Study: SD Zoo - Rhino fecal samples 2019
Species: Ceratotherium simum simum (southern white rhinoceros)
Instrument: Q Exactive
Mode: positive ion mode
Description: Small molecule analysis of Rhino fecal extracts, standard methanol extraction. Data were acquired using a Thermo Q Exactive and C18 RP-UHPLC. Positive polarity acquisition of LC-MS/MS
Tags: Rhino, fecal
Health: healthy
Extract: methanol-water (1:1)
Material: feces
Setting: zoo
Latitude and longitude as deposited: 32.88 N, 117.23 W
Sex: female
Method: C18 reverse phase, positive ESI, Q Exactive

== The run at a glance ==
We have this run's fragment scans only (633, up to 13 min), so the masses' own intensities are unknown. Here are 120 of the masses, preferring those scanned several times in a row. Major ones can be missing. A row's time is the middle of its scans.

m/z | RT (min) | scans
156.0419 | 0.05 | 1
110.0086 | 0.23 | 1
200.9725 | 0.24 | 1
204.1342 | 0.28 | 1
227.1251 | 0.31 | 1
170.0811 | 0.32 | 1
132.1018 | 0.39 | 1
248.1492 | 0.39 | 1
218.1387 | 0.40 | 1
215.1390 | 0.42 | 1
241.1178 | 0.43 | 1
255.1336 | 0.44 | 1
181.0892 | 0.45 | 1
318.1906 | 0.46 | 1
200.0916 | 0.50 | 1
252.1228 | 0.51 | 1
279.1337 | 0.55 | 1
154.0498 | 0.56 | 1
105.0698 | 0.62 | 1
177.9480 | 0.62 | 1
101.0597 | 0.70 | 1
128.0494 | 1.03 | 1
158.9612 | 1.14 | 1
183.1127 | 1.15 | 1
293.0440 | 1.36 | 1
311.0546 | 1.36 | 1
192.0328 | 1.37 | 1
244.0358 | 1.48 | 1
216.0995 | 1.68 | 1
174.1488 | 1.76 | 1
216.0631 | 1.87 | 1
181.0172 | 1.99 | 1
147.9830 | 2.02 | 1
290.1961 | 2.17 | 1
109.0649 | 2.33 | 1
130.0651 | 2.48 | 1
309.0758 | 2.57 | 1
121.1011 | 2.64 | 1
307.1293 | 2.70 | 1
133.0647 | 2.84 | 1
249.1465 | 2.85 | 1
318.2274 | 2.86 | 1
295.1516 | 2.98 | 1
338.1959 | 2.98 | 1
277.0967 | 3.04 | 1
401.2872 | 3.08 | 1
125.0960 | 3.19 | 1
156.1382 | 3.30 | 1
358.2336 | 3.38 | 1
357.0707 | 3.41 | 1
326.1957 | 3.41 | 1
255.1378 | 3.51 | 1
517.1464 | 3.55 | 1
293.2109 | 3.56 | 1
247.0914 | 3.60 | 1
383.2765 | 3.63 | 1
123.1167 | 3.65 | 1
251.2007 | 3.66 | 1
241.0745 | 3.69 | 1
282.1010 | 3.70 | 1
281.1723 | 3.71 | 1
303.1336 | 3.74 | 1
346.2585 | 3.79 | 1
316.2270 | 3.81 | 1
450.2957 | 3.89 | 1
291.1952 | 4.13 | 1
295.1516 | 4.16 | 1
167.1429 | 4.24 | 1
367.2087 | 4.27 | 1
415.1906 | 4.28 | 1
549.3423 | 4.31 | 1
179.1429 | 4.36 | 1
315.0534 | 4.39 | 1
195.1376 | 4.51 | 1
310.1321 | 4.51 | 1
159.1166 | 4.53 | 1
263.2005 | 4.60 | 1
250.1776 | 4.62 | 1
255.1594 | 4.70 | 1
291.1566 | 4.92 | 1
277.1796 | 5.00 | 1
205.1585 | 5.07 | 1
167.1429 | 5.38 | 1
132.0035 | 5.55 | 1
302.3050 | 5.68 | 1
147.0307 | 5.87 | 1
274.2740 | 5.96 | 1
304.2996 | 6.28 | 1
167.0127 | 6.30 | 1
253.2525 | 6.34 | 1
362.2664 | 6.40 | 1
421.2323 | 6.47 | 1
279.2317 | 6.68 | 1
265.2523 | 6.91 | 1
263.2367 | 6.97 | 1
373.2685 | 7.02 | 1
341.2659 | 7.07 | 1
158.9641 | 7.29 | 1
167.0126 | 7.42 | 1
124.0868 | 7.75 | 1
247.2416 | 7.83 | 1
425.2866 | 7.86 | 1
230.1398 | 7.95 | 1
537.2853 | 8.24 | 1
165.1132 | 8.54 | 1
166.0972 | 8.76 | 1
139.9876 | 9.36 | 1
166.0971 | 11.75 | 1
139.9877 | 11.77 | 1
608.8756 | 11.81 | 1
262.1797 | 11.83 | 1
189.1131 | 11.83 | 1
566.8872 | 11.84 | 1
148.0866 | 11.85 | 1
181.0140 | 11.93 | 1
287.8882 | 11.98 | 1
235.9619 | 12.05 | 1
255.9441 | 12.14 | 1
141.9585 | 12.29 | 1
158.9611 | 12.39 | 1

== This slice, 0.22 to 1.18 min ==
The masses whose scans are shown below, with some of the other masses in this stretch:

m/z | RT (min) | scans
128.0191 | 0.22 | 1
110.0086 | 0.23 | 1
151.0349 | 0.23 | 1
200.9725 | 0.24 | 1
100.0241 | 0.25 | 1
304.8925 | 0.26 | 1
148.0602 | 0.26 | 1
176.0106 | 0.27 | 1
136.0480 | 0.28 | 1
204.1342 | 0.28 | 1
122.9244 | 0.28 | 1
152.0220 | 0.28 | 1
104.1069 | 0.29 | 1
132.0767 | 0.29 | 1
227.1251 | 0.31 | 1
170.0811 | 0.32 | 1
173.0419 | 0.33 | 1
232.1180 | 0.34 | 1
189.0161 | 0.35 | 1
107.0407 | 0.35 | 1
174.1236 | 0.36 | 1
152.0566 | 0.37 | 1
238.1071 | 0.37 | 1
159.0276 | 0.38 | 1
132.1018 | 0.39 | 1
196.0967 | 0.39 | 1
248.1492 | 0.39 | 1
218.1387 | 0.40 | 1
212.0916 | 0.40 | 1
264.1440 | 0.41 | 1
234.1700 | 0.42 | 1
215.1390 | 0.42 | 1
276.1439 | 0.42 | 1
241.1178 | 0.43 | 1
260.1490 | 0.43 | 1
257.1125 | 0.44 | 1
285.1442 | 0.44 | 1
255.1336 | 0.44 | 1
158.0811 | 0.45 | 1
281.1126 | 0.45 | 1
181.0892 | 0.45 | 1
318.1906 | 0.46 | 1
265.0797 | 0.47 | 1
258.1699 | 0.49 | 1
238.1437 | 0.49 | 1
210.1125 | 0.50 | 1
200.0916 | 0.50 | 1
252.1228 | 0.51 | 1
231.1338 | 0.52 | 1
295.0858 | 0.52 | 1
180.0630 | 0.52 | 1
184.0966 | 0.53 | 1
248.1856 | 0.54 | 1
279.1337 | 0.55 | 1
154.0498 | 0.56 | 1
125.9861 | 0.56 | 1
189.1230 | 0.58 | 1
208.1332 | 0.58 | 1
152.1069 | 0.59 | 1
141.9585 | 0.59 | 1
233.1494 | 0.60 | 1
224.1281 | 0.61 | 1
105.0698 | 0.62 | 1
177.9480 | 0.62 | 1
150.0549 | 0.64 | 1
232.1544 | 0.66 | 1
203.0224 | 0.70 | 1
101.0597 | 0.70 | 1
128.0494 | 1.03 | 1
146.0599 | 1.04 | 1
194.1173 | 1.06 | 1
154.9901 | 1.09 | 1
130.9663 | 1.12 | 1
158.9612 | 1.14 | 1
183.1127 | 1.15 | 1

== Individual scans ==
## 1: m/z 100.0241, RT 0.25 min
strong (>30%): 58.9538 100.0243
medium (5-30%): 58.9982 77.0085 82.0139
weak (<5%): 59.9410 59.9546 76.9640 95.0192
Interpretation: Probably not a sample metabolite as such: magnesium adduct ion, MgC2H6NO2+.

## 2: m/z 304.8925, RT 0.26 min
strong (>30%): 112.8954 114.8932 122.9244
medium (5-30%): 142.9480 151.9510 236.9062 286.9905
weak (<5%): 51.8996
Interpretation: Reads as inorganic or metal-containing ion.

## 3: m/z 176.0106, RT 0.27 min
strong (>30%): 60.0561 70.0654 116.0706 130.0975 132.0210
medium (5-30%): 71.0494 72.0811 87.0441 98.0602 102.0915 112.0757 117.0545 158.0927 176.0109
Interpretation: Best ion formula, uncertain: C7H7KNO2+. This ion alone may not settle the call. Some main peaks are unassigned, so the spectrum may be mixed.

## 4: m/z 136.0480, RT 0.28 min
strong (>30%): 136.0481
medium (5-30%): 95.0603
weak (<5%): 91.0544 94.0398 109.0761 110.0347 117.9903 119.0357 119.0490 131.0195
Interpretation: Best ion formula, uncertain: C4H7N3NaO+. This ion alone may not settle the call.

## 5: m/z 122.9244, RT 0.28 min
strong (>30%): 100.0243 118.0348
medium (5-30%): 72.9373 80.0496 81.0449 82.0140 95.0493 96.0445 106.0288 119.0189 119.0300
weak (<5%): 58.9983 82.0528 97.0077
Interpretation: No formula scored well. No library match.

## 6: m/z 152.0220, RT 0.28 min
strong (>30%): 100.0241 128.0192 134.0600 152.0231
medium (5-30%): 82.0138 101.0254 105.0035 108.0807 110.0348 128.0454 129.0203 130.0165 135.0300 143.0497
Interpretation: Best ion formula, uncertain: C4H7KN3O+. This ion alone may not settle the call.

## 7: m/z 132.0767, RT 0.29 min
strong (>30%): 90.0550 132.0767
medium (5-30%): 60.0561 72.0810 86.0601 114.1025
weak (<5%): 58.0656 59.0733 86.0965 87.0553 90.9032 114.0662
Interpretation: [M+H]+ of C4H9N3O2, probably Creatine, CN(CC(=O)O)C(=N)N.
Chance of each structure for C4H9N3O2 [M+H]+:
  Creatine, CN(CC(=O)O)C(=N)N (0.81)
  none of these (0.19)
Assigned peaks:
  132.0767 = C4H10N3O2+ (precursor)
  90.0550 = C3H8NO2+ loss of CH2N2

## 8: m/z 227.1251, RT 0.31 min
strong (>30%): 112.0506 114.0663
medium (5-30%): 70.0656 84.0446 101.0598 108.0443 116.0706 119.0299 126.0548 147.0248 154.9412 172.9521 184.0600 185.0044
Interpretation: Best ion formula, uncertain: C8H15N6O2+. The call may need more than this one scan.
Assigned peaks:
  116.0706 = C5H10NO2+
  114.0663 = C4H8N3O+
  112.0506 = C4H6N3O+
  84.0446 = C4H6NO+
  70.0656 = C4H8N+

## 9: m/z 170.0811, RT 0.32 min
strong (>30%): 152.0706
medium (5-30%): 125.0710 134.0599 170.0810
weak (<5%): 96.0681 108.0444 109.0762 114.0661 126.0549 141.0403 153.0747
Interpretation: [M+H]+ of C8H11NO3, probably pyridoxine, Cc1ncc(CO)c(CO)c1O.
Chance of each structure for C8H11NO3 [M+H]+:
  pyridoxine, Cc1ncc(CO)c(CO)c1O (0.80)
  none of these (0.20)
Assigned peaks:
  170.0810 = C8H12NO3+ (precursor)
  152.0706 = C8H10NO2+ loss of H2O
  134.0599 = C8H8NO+ loss of 2 H2O
  126.0549 = C6H8NO2+ loss of C2H4O

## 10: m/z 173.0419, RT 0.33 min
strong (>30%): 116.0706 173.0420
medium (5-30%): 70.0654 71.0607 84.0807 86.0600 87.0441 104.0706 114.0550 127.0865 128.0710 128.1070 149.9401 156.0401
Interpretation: Fragments with one fitting formula: 87.0441 C4H7O2+. No formula scored well. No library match.

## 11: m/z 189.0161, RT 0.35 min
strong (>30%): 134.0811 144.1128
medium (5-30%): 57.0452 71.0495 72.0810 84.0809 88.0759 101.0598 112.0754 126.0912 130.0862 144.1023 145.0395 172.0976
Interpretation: No formula scored well. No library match.

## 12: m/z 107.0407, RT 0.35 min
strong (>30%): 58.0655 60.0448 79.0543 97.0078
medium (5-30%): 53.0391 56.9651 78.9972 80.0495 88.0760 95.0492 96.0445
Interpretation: Fragments with one fitting formula: 60.0448 C2H6NO+, 58.0655 C3H8N+. No formula scored well. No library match.

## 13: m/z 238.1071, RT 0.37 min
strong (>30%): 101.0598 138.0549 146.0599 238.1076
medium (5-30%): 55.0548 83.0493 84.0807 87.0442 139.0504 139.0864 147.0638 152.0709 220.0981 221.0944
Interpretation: Ion C12H16NO4+, likely [M+H]+ of C12H15NO4; structure open.
Assigned peaks:
  238.1076 = C12H16NO4+ (precursor)
  152.0709 = C8H10NO2+ loss of C4H6O2
  146.0599 = C9H8NO+ loss of C3H8O3
  138.0549 = C7H8NO2+
  101.0598 = C5H9O2+
  87.0442 = C4H7O2+
  84.0807 = C5H10N+
  83.0493 = C5H7O+
  55.0548 = C4H7+

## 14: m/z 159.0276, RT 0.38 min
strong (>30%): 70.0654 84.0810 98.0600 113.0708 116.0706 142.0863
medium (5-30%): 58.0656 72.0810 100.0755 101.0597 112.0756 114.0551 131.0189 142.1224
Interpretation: The ion is C5H4N4NaO+. This ion alone may not settle the call. Some main peaks are unassigned, so the spectrum may be mixed.

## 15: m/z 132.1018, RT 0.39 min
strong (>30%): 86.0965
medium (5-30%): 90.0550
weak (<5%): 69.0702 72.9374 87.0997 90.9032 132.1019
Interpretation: Tentatively Leucine, CC(C)CC(N)C(=O)O or a related isomer (C6H13NO2, [M+H]+). Likely class: Carboxylic acids and derivatives.
Assigned peaks:
  132.1019 = C6H14NO2+ (precursor)
  90.0550 = C3H8NO2+ loss of C3H6
  86.0965 = C5H12N+ loss of CH2O2
  69.0702 = C5H9+ loss of CH5NO2

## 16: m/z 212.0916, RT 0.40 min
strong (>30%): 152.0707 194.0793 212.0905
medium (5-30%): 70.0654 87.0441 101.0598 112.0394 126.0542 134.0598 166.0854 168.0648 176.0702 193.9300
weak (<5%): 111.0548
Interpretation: Ion C10H14NO4+, likely [M+H]+ of C10H13NO4; structure open.

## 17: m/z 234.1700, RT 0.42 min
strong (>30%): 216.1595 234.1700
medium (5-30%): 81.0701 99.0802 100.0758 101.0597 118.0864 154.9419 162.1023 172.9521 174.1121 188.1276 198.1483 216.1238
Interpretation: Ion C11H24NO4+, likely [M+H]+ of C11H23NO4; structure open.
Assigned peaks:
  234.1700 = C11H24NO4+ (precursor)
  216.1595 = C11H22NO3+ loss of H2O
  198.1483 = C11H20NO2+ loss of 2 H2O
  188.1276 = C9H18NO3+ loss of C2H6O
  174.1121 = C8H16NO3+ loss of C3H8O
  118.0864 = C5H12NO2+
  101.0597 = C5H9O2+
  100.0758 = C5H10NO+
  99.0802 = C6H11O+
  81.0701 = C6H9+

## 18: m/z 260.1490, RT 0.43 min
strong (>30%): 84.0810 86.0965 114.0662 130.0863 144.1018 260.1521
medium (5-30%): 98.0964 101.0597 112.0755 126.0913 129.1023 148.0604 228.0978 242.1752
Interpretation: The ion is C12H22NO5+. Likely class: Carboxylic acids and derivatives.
Assigned peaks:
  260.1521 = C12H22NO5+ (precursor)
  148.0604 = C5H10NO4+
  144.1018 = C7H14NO2+
  130.0863 = C6H12NO2+
  126.0913 = C7H12NO+
  112.0755 = C6H10NO+
  101.0597 = C5H9O2+
  98.0964 = C6H12N+
  86.0965 = C5H12N+
  84.0810 = C5H10N+

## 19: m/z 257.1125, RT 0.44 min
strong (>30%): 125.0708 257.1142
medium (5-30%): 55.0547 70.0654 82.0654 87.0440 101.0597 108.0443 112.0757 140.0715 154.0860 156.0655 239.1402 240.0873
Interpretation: Best ion formula, uncertain: C11H17N2O5+. This scan alone may not settle the call.
Assigned peaks:
  257.1142 = C11H17N2O5+ (precursor)
  240.0873 = C11H14NO5+ loss of NH3
  156.0655 = C7H10NO3+
  154.0860 = C8H12NO2+
  140.0715 = C7H10NO2+
  125.0708 = C6H9N2O+
  112.0757 = C6H10NO+
  108.0443 = C6H6NO+
  101.0597 = C5H9O2+
  87.0440 = C4H7O2+
  82.0654 = C5H8N+
  70.0654 = C4H8N+
  55.0547 = C4H7+

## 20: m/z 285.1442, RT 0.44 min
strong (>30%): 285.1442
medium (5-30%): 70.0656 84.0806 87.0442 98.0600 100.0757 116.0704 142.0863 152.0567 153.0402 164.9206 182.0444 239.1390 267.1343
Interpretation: Best ion formula, uncertain: C13H21N2O5+. This scan alone may not settle the call.
Assigned peaks:
  285.1442 = C13H21N2O5+ (precursor)
  267.1343 = C13H19N2O4+ loss of H2O
  239.1390 = C12H19N2O3+ loss of CH2O2
  182.0444 = C8H8NO4+
  142.0863 = C7H12NO2+
  116.0704 = C5H10NO2+
  100.0757 = C5H10NO+
  98.0600 = C5H8NO+
  87.0442 = C4H7O2+
  84.0806 = C5H10N+
  70.0656 = C4H8N+

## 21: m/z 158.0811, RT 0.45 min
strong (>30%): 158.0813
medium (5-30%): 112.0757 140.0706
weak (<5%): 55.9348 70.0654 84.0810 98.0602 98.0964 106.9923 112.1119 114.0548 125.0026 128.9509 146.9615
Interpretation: Ion C7H12NO3+, likely [M+H]+ of C7H11NO3; structure open.
Assigned peaks:
  158.0813 = C7H12NO3+ (precursor)
  140.0706 = C7H10NO2+ loss of H2O
  114.0548 = C5H8NO2+ loss of C2H4O
  112.0757 = C6H10NO+ loss of CH2O2
  98.0602 = C5H8NO+ loss of C2H4O2
  84.0810 = C5H10N+ loss of C2H2O3
  70.0654 = C4H8N+ loss of C3H4O3

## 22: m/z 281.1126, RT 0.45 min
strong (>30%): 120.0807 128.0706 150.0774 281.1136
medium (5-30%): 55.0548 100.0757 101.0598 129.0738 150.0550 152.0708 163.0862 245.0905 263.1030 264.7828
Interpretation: Best ion formula, uncertain: C13H17N2O5+.
Assigned peaks:
  281.1136 = C13H17N2O5+ (precursor)
  263.1030 = C13H15N2O4+ loss of H2O
  163.0862 = C9H11N2O+
  152.0708 = C8H10NO2+
  150.0550 = C8H8NO2+
  128.0706 = C6H10NO2+
  120.0807 = C8H10N+
  101.0598 = C5H9O2+
  100.0757 = C5H10NO+
  55.0548 = C4H7+

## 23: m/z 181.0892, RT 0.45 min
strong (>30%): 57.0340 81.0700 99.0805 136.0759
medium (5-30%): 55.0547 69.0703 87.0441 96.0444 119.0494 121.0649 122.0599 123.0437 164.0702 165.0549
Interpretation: No formula scored well. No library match.

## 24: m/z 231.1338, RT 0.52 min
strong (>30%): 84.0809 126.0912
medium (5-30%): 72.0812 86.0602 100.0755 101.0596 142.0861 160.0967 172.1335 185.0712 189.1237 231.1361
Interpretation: [M+H]+ of C10H18N2O4, probably N,N'-Diacetyl-lysine, CC(=O)NCCCCC(NC(C)=O)C(=O)O.
Chance of each structure for C10H18N2O4 [M+H]+:
  N,N'-Diacetyl-lysine, CC(=O)NCCCCC(NC(C)=O)C(=O)O (0.73)
  none of these (0.27)
Assigned peaks:
  231.1361 = C10H19N2O4+ (precursor)
  189.1237 = C8H17N2O3+ loss of C2H2O
  172.1335 = C9H18NO2+ loss of CHNO2
  160.0967 = C7H14NO3+ (piece *CCCC(NC(C)=O)C(=O)O)
  142.0861 = C7H12NO2+ loss of C3H7NO2
  126.0912 = C7H12NO+
  101.0596 = C5H9O2+
  100.0755 = C5H10NO+ (piece *CCCNC(C)=O)
  86.0602 = C4H8NO+ (piece *CCNC(C)=O)
  84.0809 = C5H10N+
  72.0812 = C4H10N+

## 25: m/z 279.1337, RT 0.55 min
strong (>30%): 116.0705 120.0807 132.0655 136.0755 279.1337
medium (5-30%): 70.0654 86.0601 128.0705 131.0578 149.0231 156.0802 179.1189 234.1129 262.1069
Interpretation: Tentatively tyrosyl-proline, NC(Cc1ccc(O)cc1)C(=O)N1CCCC1C(=O)O or a related isomer (C14H18N2O4, [M+H]+).
Chance of each structure for C14H18N2O4 [M+H]+:
  tyrosyl-proline, NC(Cc1ccc(O)cc1)C(=O)N1CCCC1C(=O)O (0.32)
  NC(Cc1ccccc1)C(=O)N1CC(O)CC1C(=O)O (0.12)
  none of these (0.56)
Assigned peaks:
  279.1337 = C14H19N2O4+ (precursor)
  262.1069 = C14H16NO4+ loss of NH3
  234.1129 = C13H16NO3+ loss of CH3NO
  156.0802 = C11H10N+
  149.0231 = C8H5O3+
  136.0755 = C8H10NO+
  132.0655 = C5H10NO3+
  128.0705 = C6H10NO2+
  120.0807 = C8H10N+
  116.0705 = C5H10NO2+
  86.0601 = C4H8NO+
  70.0654 = C4H8N+

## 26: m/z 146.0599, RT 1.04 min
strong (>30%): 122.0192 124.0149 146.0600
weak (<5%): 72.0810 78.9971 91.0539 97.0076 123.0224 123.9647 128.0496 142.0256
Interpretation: The ion is C9H8NO+.

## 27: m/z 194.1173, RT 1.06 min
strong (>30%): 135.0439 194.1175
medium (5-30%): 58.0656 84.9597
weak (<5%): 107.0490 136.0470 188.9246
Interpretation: [M]+ of C11H16NO2; best candidate, uncertain: (4-carboxyphenyl)methyl-trimethylazanium, C[N+](C)(C)Cc1ccc(C(=O)O)cc1.
Chance of each structure for C11H16NO2 [M]+:
  (4-carboxyphenyl)methyl-trimethylazanium, C[N+](C)(C)Cc1ccc(C(=O)O)cc1 (0.57)
  (3-carboxyphenyl)methyl-trimethylazanium, C[N+](C)(C)Cc1cccc(C(=O)O)c1 (0.06)
  none of these (0.37)
Assigned peaks:
  194.1175 = C11H16NO2+ (precursor)
  135.0439 = C8H7O2+ loss of C3H9N
  107.0490 = C7H7O+ loss of C4H9NO
  58.0656 = C3H8N+

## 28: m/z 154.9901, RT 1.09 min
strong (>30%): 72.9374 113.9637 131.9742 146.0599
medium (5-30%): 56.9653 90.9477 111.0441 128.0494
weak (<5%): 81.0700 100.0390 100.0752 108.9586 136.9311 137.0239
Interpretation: Reads as inorganic or metal-containing ion.

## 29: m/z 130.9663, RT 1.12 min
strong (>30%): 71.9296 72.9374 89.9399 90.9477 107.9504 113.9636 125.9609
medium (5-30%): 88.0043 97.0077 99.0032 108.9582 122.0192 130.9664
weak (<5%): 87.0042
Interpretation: Reads as inorganic or metal-containing ion.

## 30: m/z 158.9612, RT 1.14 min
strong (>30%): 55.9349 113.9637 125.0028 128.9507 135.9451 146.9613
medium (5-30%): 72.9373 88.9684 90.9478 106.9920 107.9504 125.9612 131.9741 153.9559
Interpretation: Reads as inorganic or metal-containing ion.

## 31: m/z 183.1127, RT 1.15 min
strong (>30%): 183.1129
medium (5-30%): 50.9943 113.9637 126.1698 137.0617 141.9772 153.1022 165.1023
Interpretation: Best ion formula, uncertain: C9H15N2O2+.

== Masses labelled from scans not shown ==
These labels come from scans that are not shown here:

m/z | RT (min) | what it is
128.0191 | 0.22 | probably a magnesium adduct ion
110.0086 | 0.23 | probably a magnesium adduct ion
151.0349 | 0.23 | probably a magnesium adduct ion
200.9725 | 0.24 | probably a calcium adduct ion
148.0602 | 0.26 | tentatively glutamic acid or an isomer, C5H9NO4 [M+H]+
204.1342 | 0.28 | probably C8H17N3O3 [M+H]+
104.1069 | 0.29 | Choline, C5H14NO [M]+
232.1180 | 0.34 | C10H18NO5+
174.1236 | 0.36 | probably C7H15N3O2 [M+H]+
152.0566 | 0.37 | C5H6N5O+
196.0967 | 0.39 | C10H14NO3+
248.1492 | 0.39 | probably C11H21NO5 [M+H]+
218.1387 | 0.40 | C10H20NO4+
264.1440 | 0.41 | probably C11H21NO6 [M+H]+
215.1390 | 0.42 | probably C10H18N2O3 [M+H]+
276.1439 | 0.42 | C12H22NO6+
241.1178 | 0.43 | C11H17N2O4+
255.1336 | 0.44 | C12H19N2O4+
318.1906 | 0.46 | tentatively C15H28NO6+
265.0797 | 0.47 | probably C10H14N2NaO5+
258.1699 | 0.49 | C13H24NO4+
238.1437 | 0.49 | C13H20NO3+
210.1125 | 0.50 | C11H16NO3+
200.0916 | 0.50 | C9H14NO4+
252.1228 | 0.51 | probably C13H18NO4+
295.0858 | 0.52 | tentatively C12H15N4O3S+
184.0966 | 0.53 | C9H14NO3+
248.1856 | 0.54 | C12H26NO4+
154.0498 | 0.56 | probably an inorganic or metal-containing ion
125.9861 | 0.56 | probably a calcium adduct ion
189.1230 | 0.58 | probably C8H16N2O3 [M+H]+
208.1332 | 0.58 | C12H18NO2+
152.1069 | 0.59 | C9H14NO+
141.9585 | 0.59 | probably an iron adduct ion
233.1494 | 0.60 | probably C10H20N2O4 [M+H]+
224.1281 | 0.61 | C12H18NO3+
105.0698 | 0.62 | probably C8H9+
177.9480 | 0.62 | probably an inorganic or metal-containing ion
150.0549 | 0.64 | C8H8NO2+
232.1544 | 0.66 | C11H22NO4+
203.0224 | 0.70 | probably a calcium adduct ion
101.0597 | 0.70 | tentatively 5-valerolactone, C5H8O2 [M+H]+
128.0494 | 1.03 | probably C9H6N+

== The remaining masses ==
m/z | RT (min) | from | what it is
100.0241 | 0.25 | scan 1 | probably a magnesium adduct ion
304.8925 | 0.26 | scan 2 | probably an inorganic or metal-containing ion
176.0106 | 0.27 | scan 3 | tentatively C7H7KNO2+ (the spectrum may be mixed)
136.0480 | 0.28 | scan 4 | tentatively C4H7N3NaO+
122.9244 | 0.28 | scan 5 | unlabelled
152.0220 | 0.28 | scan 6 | tentatively C4H7KN3O+
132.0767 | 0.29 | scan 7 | likely Creatine, C4H9N3O2 [M+H]+
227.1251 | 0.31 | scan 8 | tentatively C8H15N6O2+
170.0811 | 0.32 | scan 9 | likely pyridoxine, C8H11NO3 [M+H]+
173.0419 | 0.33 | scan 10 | unlabelled
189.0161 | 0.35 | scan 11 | unlabelled
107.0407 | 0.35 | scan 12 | unlabelled
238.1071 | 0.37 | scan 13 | probably C12H15NO4 [M+H]+
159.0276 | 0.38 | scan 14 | probably C5H4N4NaO+ (the spectrum may be mixed)
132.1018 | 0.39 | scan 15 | tentatively Leucine or an isomer, C6H13NO2 [M+H]+
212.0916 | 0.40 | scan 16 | probably C10H13NO4 [M+H]+
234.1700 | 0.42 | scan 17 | probably C11H23NO4 [M+H]+
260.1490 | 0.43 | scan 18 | C12H22NO5+
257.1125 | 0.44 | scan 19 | tentatively C11H17N2O5+
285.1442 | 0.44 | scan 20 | tentatively C13H21N2O5+
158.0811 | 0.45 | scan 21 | probably C7H11NO3 [M+H]+
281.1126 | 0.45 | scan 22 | tentatively C13H17N2O5+
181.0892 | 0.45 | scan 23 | unlabelled
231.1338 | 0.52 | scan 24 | likely N,N'-Diacetyl-lysine, C10H18N2O4 [M+H]+
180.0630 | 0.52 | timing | probably [M+Na]+ of the molecule that gives 158.0811 (C7H11NO3)
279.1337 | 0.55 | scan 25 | tentatively tyrosyl-proline or an isomer, C14H18N2O4 [M+H]+
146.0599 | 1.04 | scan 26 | probably C9H8NO+
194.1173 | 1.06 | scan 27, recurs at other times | tentatively (4-carboxyphenyl)methyl-trimethylazanium, C11H16NO2 [M]+, usually a lab contaminant (perhaps background, or a peak's tail)
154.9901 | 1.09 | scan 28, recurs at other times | probably an inorganic or metal-containing ion (perhaps background, or a peak's tail)
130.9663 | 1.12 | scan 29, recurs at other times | probably an inorganic or metal-containing ion (perhaps background, or a peak's tail)
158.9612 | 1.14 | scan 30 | probably an inorganic or metal-containing ion
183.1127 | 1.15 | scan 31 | tentatively C9H15N2O2+

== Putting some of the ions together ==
- At 0.45 min, 2 masses probably come from one molecule, C7H11NO3: 158.0811 [M+H]+ and 180.0630 [M+Na]+.